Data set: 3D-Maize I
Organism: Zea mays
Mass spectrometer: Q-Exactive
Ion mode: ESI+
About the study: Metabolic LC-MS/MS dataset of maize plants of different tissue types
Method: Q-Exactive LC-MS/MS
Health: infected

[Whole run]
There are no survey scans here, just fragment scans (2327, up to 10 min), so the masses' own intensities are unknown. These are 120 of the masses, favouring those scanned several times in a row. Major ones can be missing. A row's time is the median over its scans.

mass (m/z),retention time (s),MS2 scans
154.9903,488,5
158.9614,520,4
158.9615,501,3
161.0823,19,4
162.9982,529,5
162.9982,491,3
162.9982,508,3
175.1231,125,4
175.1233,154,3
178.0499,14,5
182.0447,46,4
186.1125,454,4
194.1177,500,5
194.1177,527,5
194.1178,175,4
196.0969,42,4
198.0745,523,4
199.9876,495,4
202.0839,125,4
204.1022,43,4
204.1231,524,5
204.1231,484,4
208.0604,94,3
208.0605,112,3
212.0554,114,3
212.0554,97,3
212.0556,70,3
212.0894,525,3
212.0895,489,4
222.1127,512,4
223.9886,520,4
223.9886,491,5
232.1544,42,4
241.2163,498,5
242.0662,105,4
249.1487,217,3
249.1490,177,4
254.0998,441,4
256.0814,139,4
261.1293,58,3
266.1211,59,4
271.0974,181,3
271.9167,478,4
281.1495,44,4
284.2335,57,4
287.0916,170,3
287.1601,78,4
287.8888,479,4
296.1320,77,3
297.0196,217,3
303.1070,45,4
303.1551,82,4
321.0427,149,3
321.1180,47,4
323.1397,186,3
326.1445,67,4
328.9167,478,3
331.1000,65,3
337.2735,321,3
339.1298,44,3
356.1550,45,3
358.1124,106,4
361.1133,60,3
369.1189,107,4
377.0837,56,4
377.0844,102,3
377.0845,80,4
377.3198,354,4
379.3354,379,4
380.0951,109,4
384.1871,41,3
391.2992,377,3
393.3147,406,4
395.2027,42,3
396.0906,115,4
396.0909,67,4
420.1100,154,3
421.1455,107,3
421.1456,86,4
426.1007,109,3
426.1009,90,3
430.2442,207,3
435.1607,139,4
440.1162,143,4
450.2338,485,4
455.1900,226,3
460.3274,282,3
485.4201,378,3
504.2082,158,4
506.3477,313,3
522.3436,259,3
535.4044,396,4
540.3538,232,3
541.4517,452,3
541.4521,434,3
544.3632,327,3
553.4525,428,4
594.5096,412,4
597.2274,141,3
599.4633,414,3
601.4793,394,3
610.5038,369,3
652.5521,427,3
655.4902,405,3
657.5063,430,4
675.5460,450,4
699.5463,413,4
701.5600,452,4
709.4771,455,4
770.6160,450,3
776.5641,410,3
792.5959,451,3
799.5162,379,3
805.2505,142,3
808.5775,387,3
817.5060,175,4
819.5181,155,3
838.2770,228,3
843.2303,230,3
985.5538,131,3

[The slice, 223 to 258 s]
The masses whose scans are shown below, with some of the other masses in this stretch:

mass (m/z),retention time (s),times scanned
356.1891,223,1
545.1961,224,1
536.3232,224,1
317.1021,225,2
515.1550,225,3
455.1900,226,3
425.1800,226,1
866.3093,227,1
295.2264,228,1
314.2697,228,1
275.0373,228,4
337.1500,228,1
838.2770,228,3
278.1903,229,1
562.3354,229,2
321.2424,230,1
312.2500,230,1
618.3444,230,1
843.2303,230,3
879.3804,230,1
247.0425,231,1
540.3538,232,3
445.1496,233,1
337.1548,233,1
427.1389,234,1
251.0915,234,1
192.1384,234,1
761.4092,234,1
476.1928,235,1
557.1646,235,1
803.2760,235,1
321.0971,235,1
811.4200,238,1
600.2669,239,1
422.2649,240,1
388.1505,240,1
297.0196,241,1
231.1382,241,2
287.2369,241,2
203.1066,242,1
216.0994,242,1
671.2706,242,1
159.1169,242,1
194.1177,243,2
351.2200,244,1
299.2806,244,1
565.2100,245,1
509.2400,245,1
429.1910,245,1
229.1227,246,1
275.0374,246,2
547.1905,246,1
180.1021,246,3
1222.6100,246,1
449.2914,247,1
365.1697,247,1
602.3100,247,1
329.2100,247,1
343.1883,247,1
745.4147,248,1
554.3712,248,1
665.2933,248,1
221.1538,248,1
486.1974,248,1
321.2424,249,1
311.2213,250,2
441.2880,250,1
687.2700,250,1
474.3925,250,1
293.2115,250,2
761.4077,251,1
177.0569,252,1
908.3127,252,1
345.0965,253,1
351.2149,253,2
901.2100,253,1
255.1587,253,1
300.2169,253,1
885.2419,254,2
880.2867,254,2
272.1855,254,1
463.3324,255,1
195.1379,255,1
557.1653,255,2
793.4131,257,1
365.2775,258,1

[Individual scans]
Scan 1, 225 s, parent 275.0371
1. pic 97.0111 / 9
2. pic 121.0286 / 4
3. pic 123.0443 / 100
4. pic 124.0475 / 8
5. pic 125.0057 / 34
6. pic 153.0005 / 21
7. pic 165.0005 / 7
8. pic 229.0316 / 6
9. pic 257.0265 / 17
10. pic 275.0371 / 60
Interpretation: Likely formula C14H10O4S ([M+H]+, ion C14H11O4S+).
Chance of each structure for C14H10O4S [M+H]+: 0.07 Ditropolonylsulfide, O=c1c(O)ccccc1Sc1ccccc(O)c1=O; 0.03 4-(4-formyl-2-hydroxyphenyl)sulfanyl-3-hydroxybenzaldehyde, O=Cc1ccc(Sc2ccc(C=O)cc2O)c(O)c1; 0.90 not listed
Peak formulas, by exact mass: m/z 275.0371 precursor; m/z 257.0265 C14H9O3S+ (H2O lost); m/z 229.0316 C13H9O2S+ (CH2O2 lost); m/z 165.0005 C8H5O2S+; m/z 153.0005 C7H5O2S+; m/z 125.0057 C6H5OS+; m/z 123.0443 C7H7O2+; m/z 121.0286 C7H5O2+; m/z 97.0111 C5H5S+

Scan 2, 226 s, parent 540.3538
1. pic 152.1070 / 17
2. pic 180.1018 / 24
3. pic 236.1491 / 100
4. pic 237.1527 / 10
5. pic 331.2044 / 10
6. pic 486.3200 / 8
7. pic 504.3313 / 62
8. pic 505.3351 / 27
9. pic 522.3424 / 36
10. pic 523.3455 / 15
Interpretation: Ion formula probably C29H50NO8+.
Peak formulas, by exact mass: m/z 522.3424 C29H48NO7+ (H2O lost); m/z 504.3313 C29H46NO6+ (2 H2O lost); m/z 236.1491 C10H22NO5+; m/z 180.1018 C10H14NO2+; m/z 152.1070 C9H14NO+

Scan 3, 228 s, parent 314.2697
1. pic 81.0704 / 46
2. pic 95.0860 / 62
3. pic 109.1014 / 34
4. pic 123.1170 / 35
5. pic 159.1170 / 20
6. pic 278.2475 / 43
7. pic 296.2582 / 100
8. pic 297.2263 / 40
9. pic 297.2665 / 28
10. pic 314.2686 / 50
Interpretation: Composition C18H36NO3+; not identified further.
Peak formulas, by exact mass: m/z 314.2686 precursor; m/z 296.2582 C18H34NO2+ (H2O lost); m/z 278.2475 C18H32NO+ (2 H2O lost); m/z 159.1170 C12H15+; m/z 123.1170 C9H15+; m/z 109.1014 C8H13+; m/z 95.0860 C7H11+; m/z 81.0704 C6H9+

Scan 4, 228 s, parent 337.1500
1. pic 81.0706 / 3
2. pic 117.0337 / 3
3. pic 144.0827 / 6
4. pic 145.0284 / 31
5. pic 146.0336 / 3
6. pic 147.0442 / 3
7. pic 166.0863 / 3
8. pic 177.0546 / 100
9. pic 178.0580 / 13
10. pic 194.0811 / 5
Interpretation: Ion formula probably C15H21N4O5+. The call may need more than this one scan.
Chance of each structure for C15H20N4O5 [M+H]+: 0.14 Gly-Asn-Phe, NCC(=O)NC(CC(N)=O)C(=O)NC(Cc1ccccc1)C(=O)O; 0.04 Asn-Gly-Phe, NC(=O)CC(N)C(=O)NCC(=O)NC(Cc1ccccc1)C(=O)O; 0.82 not listed
Peak formulas, by exact mass: m/z 194.0811 C10H12NO3+; m/z 177.0546 C10H9O3+; m/z 145.0284 C9H5O2+

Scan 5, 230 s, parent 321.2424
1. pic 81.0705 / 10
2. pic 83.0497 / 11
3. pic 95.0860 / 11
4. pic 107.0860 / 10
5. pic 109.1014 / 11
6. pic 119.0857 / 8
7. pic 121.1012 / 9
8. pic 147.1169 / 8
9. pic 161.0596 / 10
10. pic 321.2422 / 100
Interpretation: Likely formula C20H32O3 ([M+H]+, ion C20H33O3+).
Chance of each structure for C20H34O4 [M+H-H2O]+: 0.15 aphidicolin, CC1(CO)C(O)CCC2(C)C1CCC1CC3CC12CCC3(O)CO; 0.04 CC1CCC2C(C)(CO)C(O)CCC2(C)C12CCC1(CCOC1)O2; 0.81 not listed
Peak formulas, by exact mass: m/z 321.2422 precursor; m/z 161.0596 C10H9O2+; m/z 147.1169 C11H15+; m/z 121.1012 C9H13+; m/z 119.0857 C9H11+; m/z 109.1014 C8H13+; m/z 107.0860 C8H11+; m/z 95.0860 C7H11+; m/z 83.0497 C5H7O+; m/z 81.0705 C6H9+

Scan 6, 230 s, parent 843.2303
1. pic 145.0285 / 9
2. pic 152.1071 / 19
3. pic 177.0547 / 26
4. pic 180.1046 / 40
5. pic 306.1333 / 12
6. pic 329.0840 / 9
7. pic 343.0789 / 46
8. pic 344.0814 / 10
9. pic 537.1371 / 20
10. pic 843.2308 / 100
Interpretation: Composition C38H44NaO20+; not identified further. This scan alone may not settle the call.

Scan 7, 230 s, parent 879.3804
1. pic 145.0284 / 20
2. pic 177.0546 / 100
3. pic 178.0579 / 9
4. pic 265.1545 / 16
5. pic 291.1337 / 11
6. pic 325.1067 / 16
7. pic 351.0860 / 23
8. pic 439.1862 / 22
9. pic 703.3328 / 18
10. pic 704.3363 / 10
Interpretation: Likely formula C48H54N4O12 ([M+H]+, ion C48H55N4O12+).
Peak formulas, by exact mass: m/z 439.1862 C24H27N2O6+; m/z 291.1337 C15H19N2O4+; m/z 265.1545 C14H21N2O3+; m/z 177.0546 C10H9O3+; m/z 145.0284 C9H5O2+

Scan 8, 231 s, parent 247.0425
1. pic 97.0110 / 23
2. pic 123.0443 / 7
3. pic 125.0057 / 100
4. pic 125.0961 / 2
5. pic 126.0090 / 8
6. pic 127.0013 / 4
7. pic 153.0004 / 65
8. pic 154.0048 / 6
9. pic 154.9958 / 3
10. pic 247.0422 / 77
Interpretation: Likely formula C13H10O3S ([M+H]+, ion C13H11O3S+).
Chance of each structure for C13H10O3S [M+H]+: 0.13 2-hydroxy-5-(4-hydroxyphenyl)sulfanylbenzaldehyde, O=Cc1cc(Sc2ccc(O)cc2)ccc1O; 0.04 4-(benzenesulfinyl)benzoic acid, O=C(O)c1ccc(S(=O)c2ccccc2)cc1; 0.03 4-(2-hydroxyphenyl)sulfanylbenzoic acid, O=C(O)c1ccc(Sc2ccccc2O)cc1; 0.80 not listed
Peak formulas, by exact mass: m/z 247.0422 precursor; m/z 153.0004 C7H5O2S+ (C6H6O lost); m/z 125.0057 C6H5OS+; m/z 123.0443 C7H7O2+; m/z 97.0110 C5H5S+

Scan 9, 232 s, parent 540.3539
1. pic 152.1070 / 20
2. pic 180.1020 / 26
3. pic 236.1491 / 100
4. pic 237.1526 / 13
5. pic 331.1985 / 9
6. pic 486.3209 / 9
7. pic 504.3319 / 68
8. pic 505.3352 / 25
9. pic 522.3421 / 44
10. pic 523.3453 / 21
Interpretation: Ion formula probably C29H50NO8+.
Peak formulas, by exact mass: m/z 522.3421 C29H48NO7+ (H2O lost); m/z 504.3319 C29H46NO6+ (2 H2O lost); m/z 486.3209 C29H44NO5+ (3 H2O lost); m/z 236.1491 C10H22NO5+; m/z 180.1020 C10H14NO2+; m/z 152.1070 C9H14NO+

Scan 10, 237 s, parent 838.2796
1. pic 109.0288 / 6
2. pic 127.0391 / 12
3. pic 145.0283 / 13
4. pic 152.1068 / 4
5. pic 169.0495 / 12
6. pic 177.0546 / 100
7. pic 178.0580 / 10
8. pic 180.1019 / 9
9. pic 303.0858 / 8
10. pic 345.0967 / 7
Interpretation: [M+NH4]+ of C38H44O20: Smiglaside C (Not validated), COc1cc(C=CC(=O)OCC2OC(CO)(OC3OC(COC(C)=O)C(OC(C)=O)C(O)C3OC(C)=O)C(OC(=O)C=Cc3ccc(O)c(OC)c3)C2O)ccc1O, or an isomer much like it.
Chance of each structure for C38H44O20 [M+NH4]+: 0.34 Smiglaside C (Not validated), COc1cc(C=CC(=O)OCC2OC(CO)(OC3OC(COC(C)=O)C(OC(C)=O)C(O)C3OC(C)=O)C(OC(=O)C=Cc3ccc(O)c(OC)c3)C2O)ccc1O; 0.03 COc1cc(C=CC(=O)OCC2OC(COC(C)=O)(OC3OC(COC(C)=O)C(O)C(O)C3O)C(OC(=O)C=Cc3ccc(O)c(OC)c3)C2OC(C)=O)ccc1O; 0.63 not listed
Peak formulas, by exact mass: m/z 345.0967 C18H17O7+; m/z 303.0858 C16H15O6+; m/z 180.1019 C10H14NO2+; m/z 177.0546 C10H9O3+; m/z 169.0495 C8H9O4+; m/z 152.1068 C9H14NO+; m/z 145.0283 C9H5O2+; m/z 127.0391 C6H7O3+; m/z 109.0288 C6H5O2+

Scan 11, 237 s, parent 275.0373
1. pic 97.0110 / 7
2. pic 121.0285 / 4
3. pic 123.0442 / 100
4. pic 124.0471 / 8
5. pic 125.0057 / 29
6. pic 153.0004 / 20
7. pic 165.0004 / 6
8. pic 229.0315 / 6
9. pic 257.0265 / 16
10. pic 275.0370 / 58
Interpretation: Likely formula C14H10O4S ([M+H]+, ion C14H11O4S+).
Chance of each structure for C14H10O4S [M+H]+: 0.07 Ditropolonylsulfide, O=c1c(O)ccccc1Sc1ccccc(O)c1=O; 0.03 4-(4-formyl-2-hydroxyphenyl)sulfanyl-3-hydroxybenzaldehyde, O=Cc1ccc(Sc2ccc(C=O)cc2O)c(O)c1; 0.90 not listed
Peak formulas, by exact mass: m/z 275.0370 precursor; m/z 257.0265 C14H9O3S+ (H2O lost); m/z 229.0315 C13H9O2S+ (CH2O2 lost); m/z 165.0004 C8H5O2S+; m/z 153.0004 C7H5O2S+; m/z 125.0057 C6H5OS+; m/z 123.0442 C7H7O2+; m/z 121.0285 C7H5O2+; m/z 97.0110 C5H5S+

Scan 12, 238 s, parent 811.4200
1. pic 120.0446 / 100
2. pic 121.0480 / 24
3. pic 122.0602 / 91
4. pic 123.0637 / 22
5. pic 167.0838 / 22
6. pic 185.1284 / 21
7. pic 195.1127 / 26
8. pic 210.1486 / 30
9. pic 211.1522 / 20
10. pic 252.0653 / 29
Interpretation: Small ions: 122.0602 C7H8NO+. No formula scored well. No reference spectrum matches.

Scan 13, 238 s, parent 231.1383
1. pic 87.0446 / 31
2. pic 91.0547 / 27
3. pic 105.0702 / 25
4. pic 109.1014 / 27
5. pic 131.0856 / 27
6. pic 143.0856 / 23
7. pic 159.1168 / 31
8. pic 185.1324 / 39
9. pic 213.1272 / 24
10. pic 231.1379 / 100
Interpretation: Composition C15H19O2+; not identified further.
Peak formulas, by exact mass: m/z 231.1379 precursor; m/z 213.1272 C15H17O+ (H2O lost); m/z 185.1324 C14H17+ (CH2O2 lost); m/z 159.1168 C12H15+ (C3H4O2 lost); m/z 143.0856 C11H11+ (C4H8O2 lost); m/z 131.0856 C10H11+; m/z 109.1014 C8H13+; m/z 105.0702 C8H9+; m/z 91.0547 C7H7+; m/z 87.0446 C4H7O2+

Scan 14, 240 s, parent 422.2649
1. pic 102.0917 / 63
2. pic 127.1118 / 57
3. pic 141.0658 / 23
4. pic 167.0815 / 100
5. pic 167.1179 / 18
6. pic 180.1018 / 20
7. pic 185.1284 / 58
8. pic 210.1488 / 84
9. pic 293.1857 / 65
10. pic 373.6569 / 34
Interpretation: Ion formula probably C22H36N3O5+.
Peak formulas, by exact mass: m/z 293.1857 C16H25N2O3+; m/z 210.1488 C12H20NO2+; m/z 185.1284 C9H17N2O2+; m/z 180.1018 C10H14NO2+; m/z 167.1179 C9H15N2O+; m/z 167.0815 C8H11N2O2+; m/z 141.0658 C6H9N2O2+; m/z 127.1118 C8H15O+; m/z 102.0917 C5H12NO+

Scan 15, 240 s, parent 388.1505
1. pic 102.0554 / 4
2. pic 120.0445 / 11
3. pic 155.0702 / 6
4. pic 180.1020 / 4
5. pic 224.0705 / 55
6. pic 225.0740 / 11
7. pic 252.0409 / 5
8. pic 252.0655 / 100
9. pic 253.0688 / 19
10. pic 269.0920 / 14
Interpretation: Ion formula probably C19H22N3O6+.
Peak formulas, by exact mass: m/z 269.0920 C15H13N2O3+; m/z 252.0655 C15H10NO3+; m/z 224.0705 C14H10NO2+; m/z 155.0702 C8H11O3+; m/z 120.0445 C7H6NO+

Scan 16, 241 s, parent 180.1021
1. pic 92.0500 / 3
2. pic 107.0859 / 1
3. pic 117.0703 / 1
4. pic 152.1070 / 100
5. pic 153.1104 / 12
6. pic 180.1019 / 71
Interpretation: Composition C10H14NO2+; not identified further. May be an in-source fragment.
Peak formulas, by exact mass: m/z 180.1019 precursor; m/z 152.1070 C9H14NO+ (CO lost)

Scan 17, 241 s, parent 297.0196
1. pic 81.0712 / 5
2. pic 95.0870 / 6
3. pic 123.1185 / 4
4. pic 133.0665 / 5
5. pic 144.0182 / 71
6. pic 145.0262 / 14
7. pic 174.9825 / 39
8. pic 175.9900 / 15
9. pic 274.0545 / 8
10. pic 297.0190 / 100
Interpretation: Likely formula C14H10O4S ([M+Na]+, ion C14H10NaO4S+). Another ion of the same compound would help confirm this.
Peak formulas, by exact mass: m/z 297.0190 precursor; m/z 175.9900 C7H5NaO2S+•; m/z 174.9825 C7H4NaO2S+; m/z 145.0262 C7H6NaO2+; m/z 144.0182 C7H5NaO2+•

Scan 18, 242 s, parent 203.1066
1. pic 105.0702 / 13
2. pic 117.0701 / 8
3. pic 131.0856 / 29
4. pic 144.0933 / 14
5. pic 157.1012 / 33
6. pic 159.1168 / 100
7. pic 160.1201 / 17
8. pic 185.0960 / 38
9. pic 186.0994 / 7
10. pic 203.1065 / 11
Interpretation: Composition C13H15O2+; not identified further.
Peak formulas, by exact mass: m/z 203.1065 precursor; m/z 185.0960 C13H13O+ (H2O lost); m/z 159.1168 C12H15+ (CO2 lost); m/z 157.1012 C12H13+ (CH2O2 lost); m/z 144.0933 C11H12+•; m/z 131.0856 C10H11+ (C3H4O2 lost); m/z 117.0701 C9H9+ (C4H6O2 lost); m/z 105.0702 C8H9+ (C5H6O2 lost)

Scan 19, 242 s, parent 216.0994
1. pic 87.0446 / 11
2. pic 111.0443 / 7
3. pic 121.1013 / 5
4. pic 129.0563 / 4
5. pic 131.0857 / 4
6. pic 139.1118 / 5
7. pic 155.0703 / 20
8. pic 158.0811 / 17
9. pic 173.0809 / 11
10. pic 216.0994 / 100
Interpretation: Ion formula probably C11H15NNaO2+.
Peak formulas, by exact mass: m/z 216.0994 precursor; m/z 173.0809 C9H12NNaO+•; m/z 155.0703 C9H10NNa+•; m/z 139.1118 C9H15O+ (C2NNaO lost); m/z 131.0857 C10H11+ (CH4NNaO2 lost); m/z 121.1013 C9H13+ (C2H2NNaO2 lost); m/z 111.0443 C6H7O2+; m/z 87.0446 C4H7O2+

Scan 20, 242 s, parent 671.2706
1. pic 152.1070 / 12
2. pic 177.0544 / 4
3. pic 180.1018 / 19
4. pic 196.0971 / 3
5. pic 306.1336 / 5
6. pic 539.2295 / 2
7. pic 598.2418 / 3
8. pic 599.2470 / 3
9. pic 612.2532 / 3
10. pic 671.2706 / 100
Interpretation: Neutral losses: C5H8O4 to 539.2295. No formula scored well. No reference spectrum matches.

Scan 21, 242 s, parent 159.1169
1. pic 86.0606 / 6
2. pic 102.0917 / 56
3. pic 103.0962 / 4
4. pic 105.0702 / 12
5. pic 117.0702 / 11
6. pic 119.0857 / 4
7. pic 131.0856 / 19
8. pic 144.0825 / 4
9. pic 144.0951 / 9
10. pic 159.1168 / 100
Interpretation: Composition C12H15+; not identified further. May be an in-source fragment.

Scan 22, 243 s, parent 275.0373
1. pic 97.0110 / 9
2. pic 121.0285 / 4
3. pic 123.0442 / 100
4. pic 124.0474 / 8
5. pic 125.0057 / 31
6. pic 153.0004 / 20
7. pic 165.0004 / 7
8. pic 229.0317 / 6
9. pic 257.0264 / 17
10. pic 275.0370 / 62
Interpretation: Likely formula C14H10O4S ([M+H]+, ion C14H11O4S+).
Chance of each structure for C14H10O4S [M+H]+: 0.07 Ditropolonylsulfide, O=c1c(O)ccccc1Sc1ccccc(O)c1=O; 0.03 4-(4-formyl-2-hydroxyphenyl)sulfanyl-3-hydroxybenzaldehyde, O=Cc1ccc(Sc2ccc(C=O)cc2O)c(O)c1; 0.90 not listed
Peak formulas, by exact mass: m/z 275.0370 precursor; m/z 257.0264 C14H9O3S+ (H2O lost); m/z 229.0317 C13H9O2S+ (CH2O2 lost); m/z 165.0004 C8H5O2S+; m/z 153.0004 C7H5O2S+; m/z 125.0057 C6H5OS+; m/z 123.0442 C7H7O2+; m/z 97.0110 C5H5S+

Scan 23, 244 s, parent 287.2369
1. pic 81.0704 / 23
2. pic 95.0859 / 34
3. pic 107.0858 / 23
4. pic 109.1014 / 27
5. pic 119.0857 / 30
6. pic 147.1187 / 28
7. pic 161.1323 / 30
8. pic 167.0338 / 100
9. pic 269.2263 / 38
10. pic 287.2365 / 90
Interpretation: Composition C20H31O+; not identified further.
Chance of each structure: 0.06 C=C1CC23CCC1CC2C1(C)CCCC(C)(C=O)C1CC3 as [M+H]+; 0.04 Agatholal, C=C1CCC2C(C)(C=O)CCCC2(C)C1CCC(C)=CCO as [M+H-H2O]+; 0.90 not listed
Peak formulas, by exact mass: m/z 287.2365 precursor; m/z 269.2263 C20H29+ (H2O lost); m/z 161.1323 C12H17+; m/z 119.0857 C9H11+; m/z 109.1014 C8H13+; m/z 107.0858 C8H11+; m/z 95.0859 C7H11+; m/z 81.0704 C6H9+

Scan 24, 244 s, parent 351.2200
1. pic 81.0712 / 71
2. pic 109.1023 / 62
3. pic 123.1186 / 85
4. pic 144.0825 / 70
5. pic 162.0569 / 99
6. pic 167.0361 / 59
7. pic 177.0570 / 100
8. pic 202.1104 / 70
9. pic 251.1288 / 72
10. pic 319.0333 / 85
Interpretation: No formula scored well. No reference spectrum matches.

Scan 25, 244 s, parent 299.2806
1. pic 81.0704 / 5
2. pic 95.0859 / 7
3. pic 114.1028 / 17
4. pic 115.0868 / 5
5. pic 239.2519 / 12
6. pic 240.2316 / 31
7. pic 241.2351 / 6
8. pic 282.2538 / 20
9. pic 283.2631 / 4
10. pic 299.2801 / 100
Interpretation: Likely formula C16H34N4O ([M+H]+, ion C16H35N4O+).
Chance of each structure for C16H34N4O [M+H]+: 0.07 N-[4-(diaminomethylideneamino)butyl]undecanamide, CCCCCCCCCCC(=O)NCCCCNC(=N)N (in silico); 0.93 not listed
Peak formulas, by exact mass: m/z 299.2801 precursor; m/z 282.2538 C16H32N3O+ (NH3 lost); m/z 115.0868 C5H11N2O+; m/z 114.1028 C5H12N3+; m/z 95.0859 C7H11+; m/z 81.0704 C6H9+

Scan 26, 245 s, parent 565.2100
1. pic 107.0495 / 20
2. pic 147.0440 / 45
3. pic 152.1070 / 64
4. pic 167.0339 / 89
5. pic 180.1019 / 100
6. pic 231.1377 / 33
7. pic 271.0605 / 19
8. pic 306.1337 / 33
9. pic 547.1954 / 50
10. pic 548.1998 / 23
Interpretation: Small ions: 107.0495 C7H7O+. Ranked ion formulas (unconfirmed): C35H30N2NaO4+ 0.20. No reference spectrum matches.

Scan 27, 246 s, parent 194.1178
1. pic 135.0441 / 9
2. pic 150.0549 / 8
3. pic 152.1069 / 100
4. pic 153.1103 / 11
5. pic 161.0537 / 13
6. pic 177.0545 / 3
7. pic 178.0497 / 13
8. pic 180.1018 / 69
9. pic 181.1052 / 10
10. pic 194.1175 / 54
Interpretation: [M+H]+ of C11H15NO2; best candidate, uncertain: fusaric acid methyl ester, CCCCc1ccc(C(=O)OC)nc1.
Chance of each structure for C11H15NO2 [M+H]+: 0.52 fusaric acid methyl ester, CCCCc1ccc(C(=O)OC)nc1; 0.48 not listed
Peak formulas, by exact mass: m/z 194.1175 precursor; m/z 180.1018 C10H14NO2+ (CH2 lost); m/z 152.1069 C9H14NO+ (C2H2O lost); m/z 150.0549 C8H8NO2+ (C3H8 lost); m/z 135.0441 C8H7O2+ (C3H9N lost)

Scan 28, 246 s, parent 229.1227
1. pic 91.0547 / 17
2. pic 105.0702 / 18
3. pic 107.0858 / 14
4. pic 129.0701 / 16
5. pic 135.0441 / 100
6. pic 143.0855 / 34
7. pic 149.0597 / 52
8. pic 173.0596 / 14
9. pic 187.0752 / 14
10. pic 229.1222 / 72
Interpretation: Composition C15H17O2+; not identified further.
Peak formulas, by exact mass: m/z 229.1222 precursor; m/z 187.0752 C12H11O2+ (C3H6 lost); m/z 173.0596 C11H9O2+ (C4H8 lost); m/z 149.0597 C9H9O2+ (C6H8 lost); m/z 143.0855 C11H11+ (C4H6O2 lost); m/z 135.0441 C8H7O2+ (C7H10 lost); m/z 129.0701 C10H9+; m/z 107.0858 C8H11+; m/z 105.0702 C8H9+; m/z 91.0547 C7H7+

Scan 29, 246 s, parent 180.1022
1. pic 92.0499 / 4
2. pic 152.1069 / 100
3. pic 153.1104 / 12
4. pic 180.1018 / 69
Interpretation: Composition C10H14NO2+; not identified further. May be an in-source fragment.
Peak formulas, by exact mass: m/z 180.1018 precursor; m/z 152.1069 C9H14NO+ (CO lost)

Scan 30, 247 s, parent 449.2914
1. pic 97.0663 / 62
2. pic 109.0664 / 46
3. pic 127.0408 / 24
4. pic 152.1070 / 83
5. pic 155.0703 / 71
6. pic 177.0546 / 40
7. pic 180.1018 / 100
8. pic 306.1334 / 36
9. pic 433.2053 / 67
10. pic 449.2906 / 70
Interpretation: Ion formula probably C26H41O6+. This scan alone may not settle the call. Some main peaks are unassigned, so the spectrum may be mixed.

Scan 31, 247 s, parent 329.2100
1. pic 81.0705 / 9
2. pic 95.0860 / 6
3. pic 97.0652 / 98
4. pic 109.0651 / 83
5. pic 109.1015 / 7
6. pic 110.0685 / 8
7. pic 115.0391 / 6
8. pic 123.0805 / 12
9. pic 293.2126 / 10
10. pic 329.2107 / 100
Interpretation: Tentatively CC(=O)C12OC1CC1C3CCC4=CC(=O)CCC4(C)C3CCC12C or a related isomer (C21H28O3, [M+H]+).
Chance of each structure for C21H28O3 [M+H]+: 0.41 CC(=O)C12OC1CC1C3CCC4=CC(=O)CCC4(C)C3CCC12C; 0.19 CC12CCC(=O)C=C1CCC1C2CCC2(C)C1CCC21OCC1=O; 0.05 Segesterone, C=C1CC2C3CCC4=CC(=O)CCC4C3CCC2(C)C1(O)C(C)=O; 0.04 CC1OC12C(=O)CC1C3CCC4=CC(=O)CCC4(C)C3CCC12C; 0.31 not listed
Peak formulas, by exact mass: m/z 329.2107 precursor; m/z 123.0805 C8H11O+; m/z 115.0391 C5H7O3+; m/z 109.1015 C8H13+; m/z 109.0651 C7H9O+; m/z 97.0652 C6H9O+; m/z 95.0860 C7H11+; m/z 81.0705 C6H9+

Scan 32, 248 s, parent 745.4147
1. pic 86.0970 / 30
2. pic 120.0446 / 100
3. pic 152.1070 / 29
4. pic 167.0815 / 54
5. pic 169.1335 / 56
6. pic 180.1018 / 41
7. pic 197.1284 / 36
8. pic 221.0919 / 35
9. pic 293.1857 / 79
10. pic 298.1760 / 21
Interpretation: Small ions: 86.0970 C5H12N+. No formula scored well. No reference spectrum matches.

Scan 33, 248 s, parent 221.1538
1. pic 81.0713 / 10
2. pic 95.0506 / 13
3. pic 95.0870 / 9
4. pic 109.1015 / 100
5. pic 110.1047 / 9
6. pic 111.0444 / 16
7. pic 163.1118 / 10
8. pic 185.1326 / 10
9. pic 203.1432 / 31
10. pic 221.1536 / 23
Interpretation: Composition C14H21O2+; not identified further.
Peak formulas, by exact mass: m/z 221.1536 precursor; m/z 203.1432 C14H19O+ (H2O lost); m/z 185.1326 C14H17+ (2 H2O lost); m/z 163.1118 C11H15O+ (C3H6O lost); m/z 111.0444 C6H7O2+; m/z 109.1015 C8H13+

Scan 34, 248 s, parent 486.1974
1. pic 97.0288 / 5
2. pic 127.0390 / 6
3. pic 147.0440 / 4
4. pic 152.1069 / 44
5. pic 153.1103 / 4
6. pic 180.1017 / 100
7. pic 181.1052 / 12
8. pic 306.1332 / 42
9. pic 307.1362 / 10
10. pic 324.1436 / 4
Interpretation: Small ions: 127.0390 C6H7O3+. Ranked ion formulas (unconfirmed): C23H36NO6S2+ 0.09. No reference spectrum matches.

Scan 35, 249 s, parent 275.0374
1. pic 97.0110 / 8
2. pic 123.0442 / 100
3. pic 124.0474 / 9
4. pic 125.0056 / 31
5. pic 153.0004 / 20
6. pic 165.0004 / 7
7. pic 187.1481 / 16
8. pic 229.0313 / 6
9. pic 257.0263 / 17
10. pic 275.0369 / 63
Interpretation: Likely formula C14H10O4S ([M+H]+, ion C14H11O4S+).
Chance of each structure for C14H10O4S [M+H]+: 0.07 Ditropolonylsulfide, O=c1c(O)ccccc1Sc1ccccc(O)c1=O; 0.03 4-(4-formyl-2-hydroxyphenyl)sulfanyl-3-hydroxybenzaldehyde, O=Cc1ccc(Sc2ccc(C=O)cc2O)c(O)c1; 0.90 not listed
Peak formulas, by exact mass: m/z 275.0369 precursor; m/z 257.0263 C14H9O3S+ (H2O lost); m/z 229.0313 C13H9O2S+ (CH2O2 lost); m/z 165.0004 C8H5O2S+; m/z 153.0004 C7H5O2S+; m/z 125.0056 C6H5OS+; m/z 123.0442 C7H7O2+; m/z 97.0110 C5H5S+

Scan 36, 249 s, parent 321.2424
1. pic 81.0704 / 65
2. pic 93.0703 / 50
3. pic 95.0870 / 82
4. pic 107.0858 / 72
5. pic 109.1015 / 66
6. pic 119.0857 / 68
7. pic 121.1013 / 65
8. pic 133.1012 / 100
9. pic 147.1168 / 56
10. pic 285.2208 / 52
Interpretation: Small ions: 147.1168 C11H15+, 133.1012 C10H13+, 121.1013 C9H13+, 119.0857 C9H11+, 109.1015 C8H13+, 107.0858 C8H11+, 93.0703 C7H9+, 81.0704 C6H9+. No formula scored well. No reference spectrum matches.

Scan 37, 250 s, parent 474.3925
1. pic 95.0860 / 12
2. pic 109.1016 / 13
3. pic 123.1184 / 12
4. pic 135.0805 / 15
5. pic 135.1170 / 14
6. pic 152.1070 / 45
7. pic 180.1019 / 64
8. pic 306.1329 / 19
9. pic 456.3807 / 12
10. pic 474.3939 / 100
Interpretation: Ranked ion formulas (unconfirmed): C30H52NO3+ 0.74. If right, neutral C30H51NO3, [M+H]+. If C30H52NO3+: assigned ions: 180.1019 C10H14NO2+, 152.1070 C9H14NO+, 135.1170 C10H15+, 135.0805 C9H11O+, 109.1016 C8H13+, 95.0860 C7H11+. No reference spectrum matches.

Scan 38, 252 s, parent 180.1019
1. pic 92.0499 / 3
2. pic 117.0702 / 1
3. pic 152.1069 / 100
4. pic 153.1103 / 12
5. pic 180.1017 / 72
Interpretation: [M+H]+ of C10H13NO2; best candidate, uncertain: fusaric acid, CCCCc1ccc(C(=O)O)nc1.
Chance of each structure for C10H13NO2 [M+H]+: 0.57 fusaric acid, CCCCc1ccc(C(=O)O)nc1; 0.43 not listed
Peak formulas, by exact mass: m/z 180.1017 precursor; m/z 152.1069 C9H14NO+ (CO lost)

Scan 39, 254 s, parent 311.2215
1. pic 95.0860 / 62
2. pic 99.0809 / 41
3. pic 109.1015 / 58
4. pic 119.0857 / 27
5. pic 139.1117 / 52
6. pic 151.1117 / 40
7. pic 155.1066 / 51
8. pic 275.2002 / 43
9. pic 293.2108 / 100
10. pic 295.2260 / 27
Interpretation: Composition C18H31O4+; not identified further.
Peak formulas, by exact mass: m/z 293.2108 C18H29O3+ (H2O lost); m/z 275.2002 C18H27O2+ (2 H2O lost); m/z 155.1066 C9H15O2+; m/z 151.1117 C10H15O+; m/z 139.1117 C9H15O+; m/z 119.0857 C9H11+; m/z 109.1015 C8H13+; m/z 99.0809 C6H11O+; m/z 95.0860 C7H11+

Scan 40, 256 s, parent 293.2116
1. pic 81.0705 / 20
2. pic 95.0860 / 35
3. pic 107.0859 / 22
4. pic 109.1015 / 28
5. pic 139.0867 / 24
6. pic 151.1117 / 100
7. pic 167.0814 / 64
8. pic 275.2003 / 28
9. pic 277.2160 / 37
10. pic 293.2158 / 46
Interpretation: Composition C18H29O3+; not identified further.
Peak formulas, by exact mass: m/z 275.2003 C18H27O2+ (H2O lost); m/z 151.1117 C10H15O+; m/z 109.1015 C8H13+; m/z 107.0859 C8H11+; m/z 95.0860 C7H11+; m/z 81.0705 C6H9+

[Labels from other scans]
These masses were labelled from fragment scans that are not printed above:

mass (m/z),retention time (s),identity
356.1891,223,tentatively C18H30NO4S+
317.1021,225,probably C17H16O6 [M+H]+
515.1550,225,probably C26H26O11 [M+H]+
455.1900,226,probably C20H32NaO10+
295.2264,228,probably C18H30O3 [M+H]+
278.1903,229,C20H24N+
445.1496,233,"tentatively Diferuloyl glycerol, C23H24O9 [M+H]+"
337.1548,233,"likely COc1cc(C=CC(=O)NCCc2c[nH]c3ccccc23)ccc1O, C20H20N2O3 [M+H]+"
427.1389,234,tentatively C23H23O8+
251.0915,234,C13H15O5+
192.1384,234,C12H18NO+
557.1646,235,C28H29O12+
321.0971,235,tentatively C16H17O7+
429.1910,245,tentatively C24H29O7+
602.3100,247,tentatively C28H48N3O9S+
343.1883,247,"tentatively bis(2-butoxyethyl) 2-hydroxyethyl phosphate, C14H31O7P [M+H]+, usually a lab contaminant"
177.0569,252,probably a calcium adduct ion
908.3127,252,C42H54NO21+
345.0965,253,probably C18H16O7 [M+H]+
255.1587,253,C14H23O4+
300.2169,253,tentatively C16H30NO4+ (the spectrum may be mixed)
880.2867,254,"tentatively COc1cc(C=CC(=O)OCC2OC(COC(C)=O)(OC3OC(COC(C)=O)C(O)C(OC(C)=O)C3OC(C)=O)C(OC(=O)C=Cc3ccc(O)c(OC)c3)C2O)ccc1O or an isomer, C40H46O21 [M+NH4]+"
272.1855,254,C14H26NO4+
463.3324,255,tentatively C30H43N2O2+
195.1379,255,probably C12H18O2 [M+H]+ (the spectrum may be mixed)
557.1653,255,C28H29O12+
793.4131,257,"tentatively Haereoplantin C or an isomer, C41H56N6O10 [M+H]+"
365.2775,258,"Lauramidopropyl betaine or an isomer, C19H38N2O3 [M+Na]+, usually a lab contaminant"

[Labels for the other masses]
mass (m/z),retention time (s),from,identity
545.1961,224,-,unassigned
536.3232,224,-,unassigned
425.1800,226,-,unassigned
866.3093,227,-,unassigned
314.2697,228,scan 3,C18H36NO3+
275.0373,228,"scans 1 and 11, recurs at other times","probably C14H10O4S [M+H]+ (perhaps background, or a peak's tail)"
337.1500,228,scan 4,tentatively C15H21N4O5+
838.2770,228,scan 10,"Smiglaside C (Not validated) or an isomer, C38H44O20 [M+NH4]+"
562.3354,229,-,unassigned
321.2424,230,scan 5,probably C20H32O3 [M+H]+
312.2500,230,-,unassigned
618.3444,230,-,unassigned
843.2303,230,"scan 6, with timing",probably [M+Na]+ of the molecule that gives 838.2770 (Smiglaside C (Not validated) or an isomer)
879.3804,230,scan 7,probably C48H54N4O12 [M+H]+
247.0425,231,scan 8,probably C13H10O3S [M+H]+
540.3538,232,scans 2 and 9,tentatively C29H50NO8+
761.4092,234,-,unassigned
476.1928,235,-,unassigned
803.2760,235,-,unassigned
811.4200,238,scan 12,unassigned
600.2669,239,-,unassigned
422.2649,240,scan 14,tentatively C22H36N3O5+
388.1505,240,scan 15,tentatively C19H22N3O6+
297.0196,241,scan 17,probably C14H10O4S [M+Na]+
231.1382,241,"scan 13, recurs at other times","C15H19O2+ (perhaps background, or a peak's tail)"
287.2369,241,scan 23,C20H31O+
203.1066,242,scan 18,C13H15O2+
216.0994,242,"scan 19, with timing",probably [M+Na]+ of the molecule that gives 194.1177 (tentatively fusaric acid methyl ester)
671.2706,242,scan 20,unassigned
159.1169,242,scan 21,probably C12H15+
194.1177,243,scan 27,"tentatively fusaric acid methyl ester, C11H15NO2 [M+H]+"
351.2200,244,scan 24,unassigned
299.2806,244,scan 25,probably C16H34N4O [M+H]+
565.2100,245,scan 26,unassigned
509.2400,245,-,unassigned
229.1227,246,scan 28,C15H17O2+
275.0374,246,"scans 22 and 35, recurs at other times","probably C14H10O4S [M+H]+ (perhaps background, or a peak's tail)"
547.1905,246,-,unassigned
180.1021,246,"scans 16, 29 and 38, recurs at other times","tentatively fusaric acid, C10H13NO2 [M+H]+ (perhaps background, or a peak's tail)"
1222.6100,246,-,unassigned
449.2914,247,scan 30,tentatively C26H41O6+ (the spectrum may be mixed)
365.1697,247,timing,"probably [M+Na]+ of the molecule that gives 343.1883 (tentatively bis(2-butoxyethyl) 2-hydroxyethyl phosphate), usually a lab contaminant"
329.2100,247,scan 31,"tentatively CC(=O)C12OC1CC1C3CCC4=CC(=O)CCC4(C)C3CCC12C or an isomer, C21H28O3 [M+H]+"
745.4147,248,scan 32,unassigned
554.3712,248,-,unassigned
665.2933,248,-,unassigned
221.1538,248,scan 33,C14H21O2+
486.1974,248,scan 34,unassigned
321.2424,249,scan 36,unassigned
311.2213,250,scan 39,C18H31O4+
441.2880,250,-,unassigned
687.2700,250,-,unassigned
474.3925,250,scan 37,unassigned
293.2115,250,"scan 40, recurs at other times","C18H29O3+ (perhaps background, or a peak's tail)"
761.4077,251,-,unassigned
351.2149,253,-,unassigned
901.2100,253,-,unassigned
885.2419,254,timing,probably [M+Na]+ of the molecule that gives 880.2867 (C40H46O21)

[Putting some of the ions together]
- At 228 s, 2 masses probably come from one molecule, Smiglaside C (Not validated) or an isomer (C38H44O20): 838.2770 [M+NH4]+ and 843.2303 [M+Na]+.
- At 243 s, 2 masses probably come from one molecule, tentatively fusaric acid methyl ester (C11H15NO2): 194.1177 [M+H]+ and 216.0994 [M+Na]+.
- At 247 s, 2 masses probably come from one molecule, tentatively bis(2-butoxyethyl) 2-hydroxyethyl phosphate (C14H31O7P), usually a lab contaminant: 343.1883 [M+H]+ and 365.1697 [M+Na]+.
- At 254 s, 2 masses probably come from one molecule, tentatively COc1cc(C=CC(=O)OCC2OC(COC(C)=O)(OC3OC(COC(C)=O)C(O)C(OC(C)=O)C3OC(C)=O)C(OC(=O)C=Cc3ccc(O)c(OC)c3)C2O)ccc1O or an isomer (C40H46O21): 880.2867 [M+NH4]+ and 885.2419 [M+Na]+.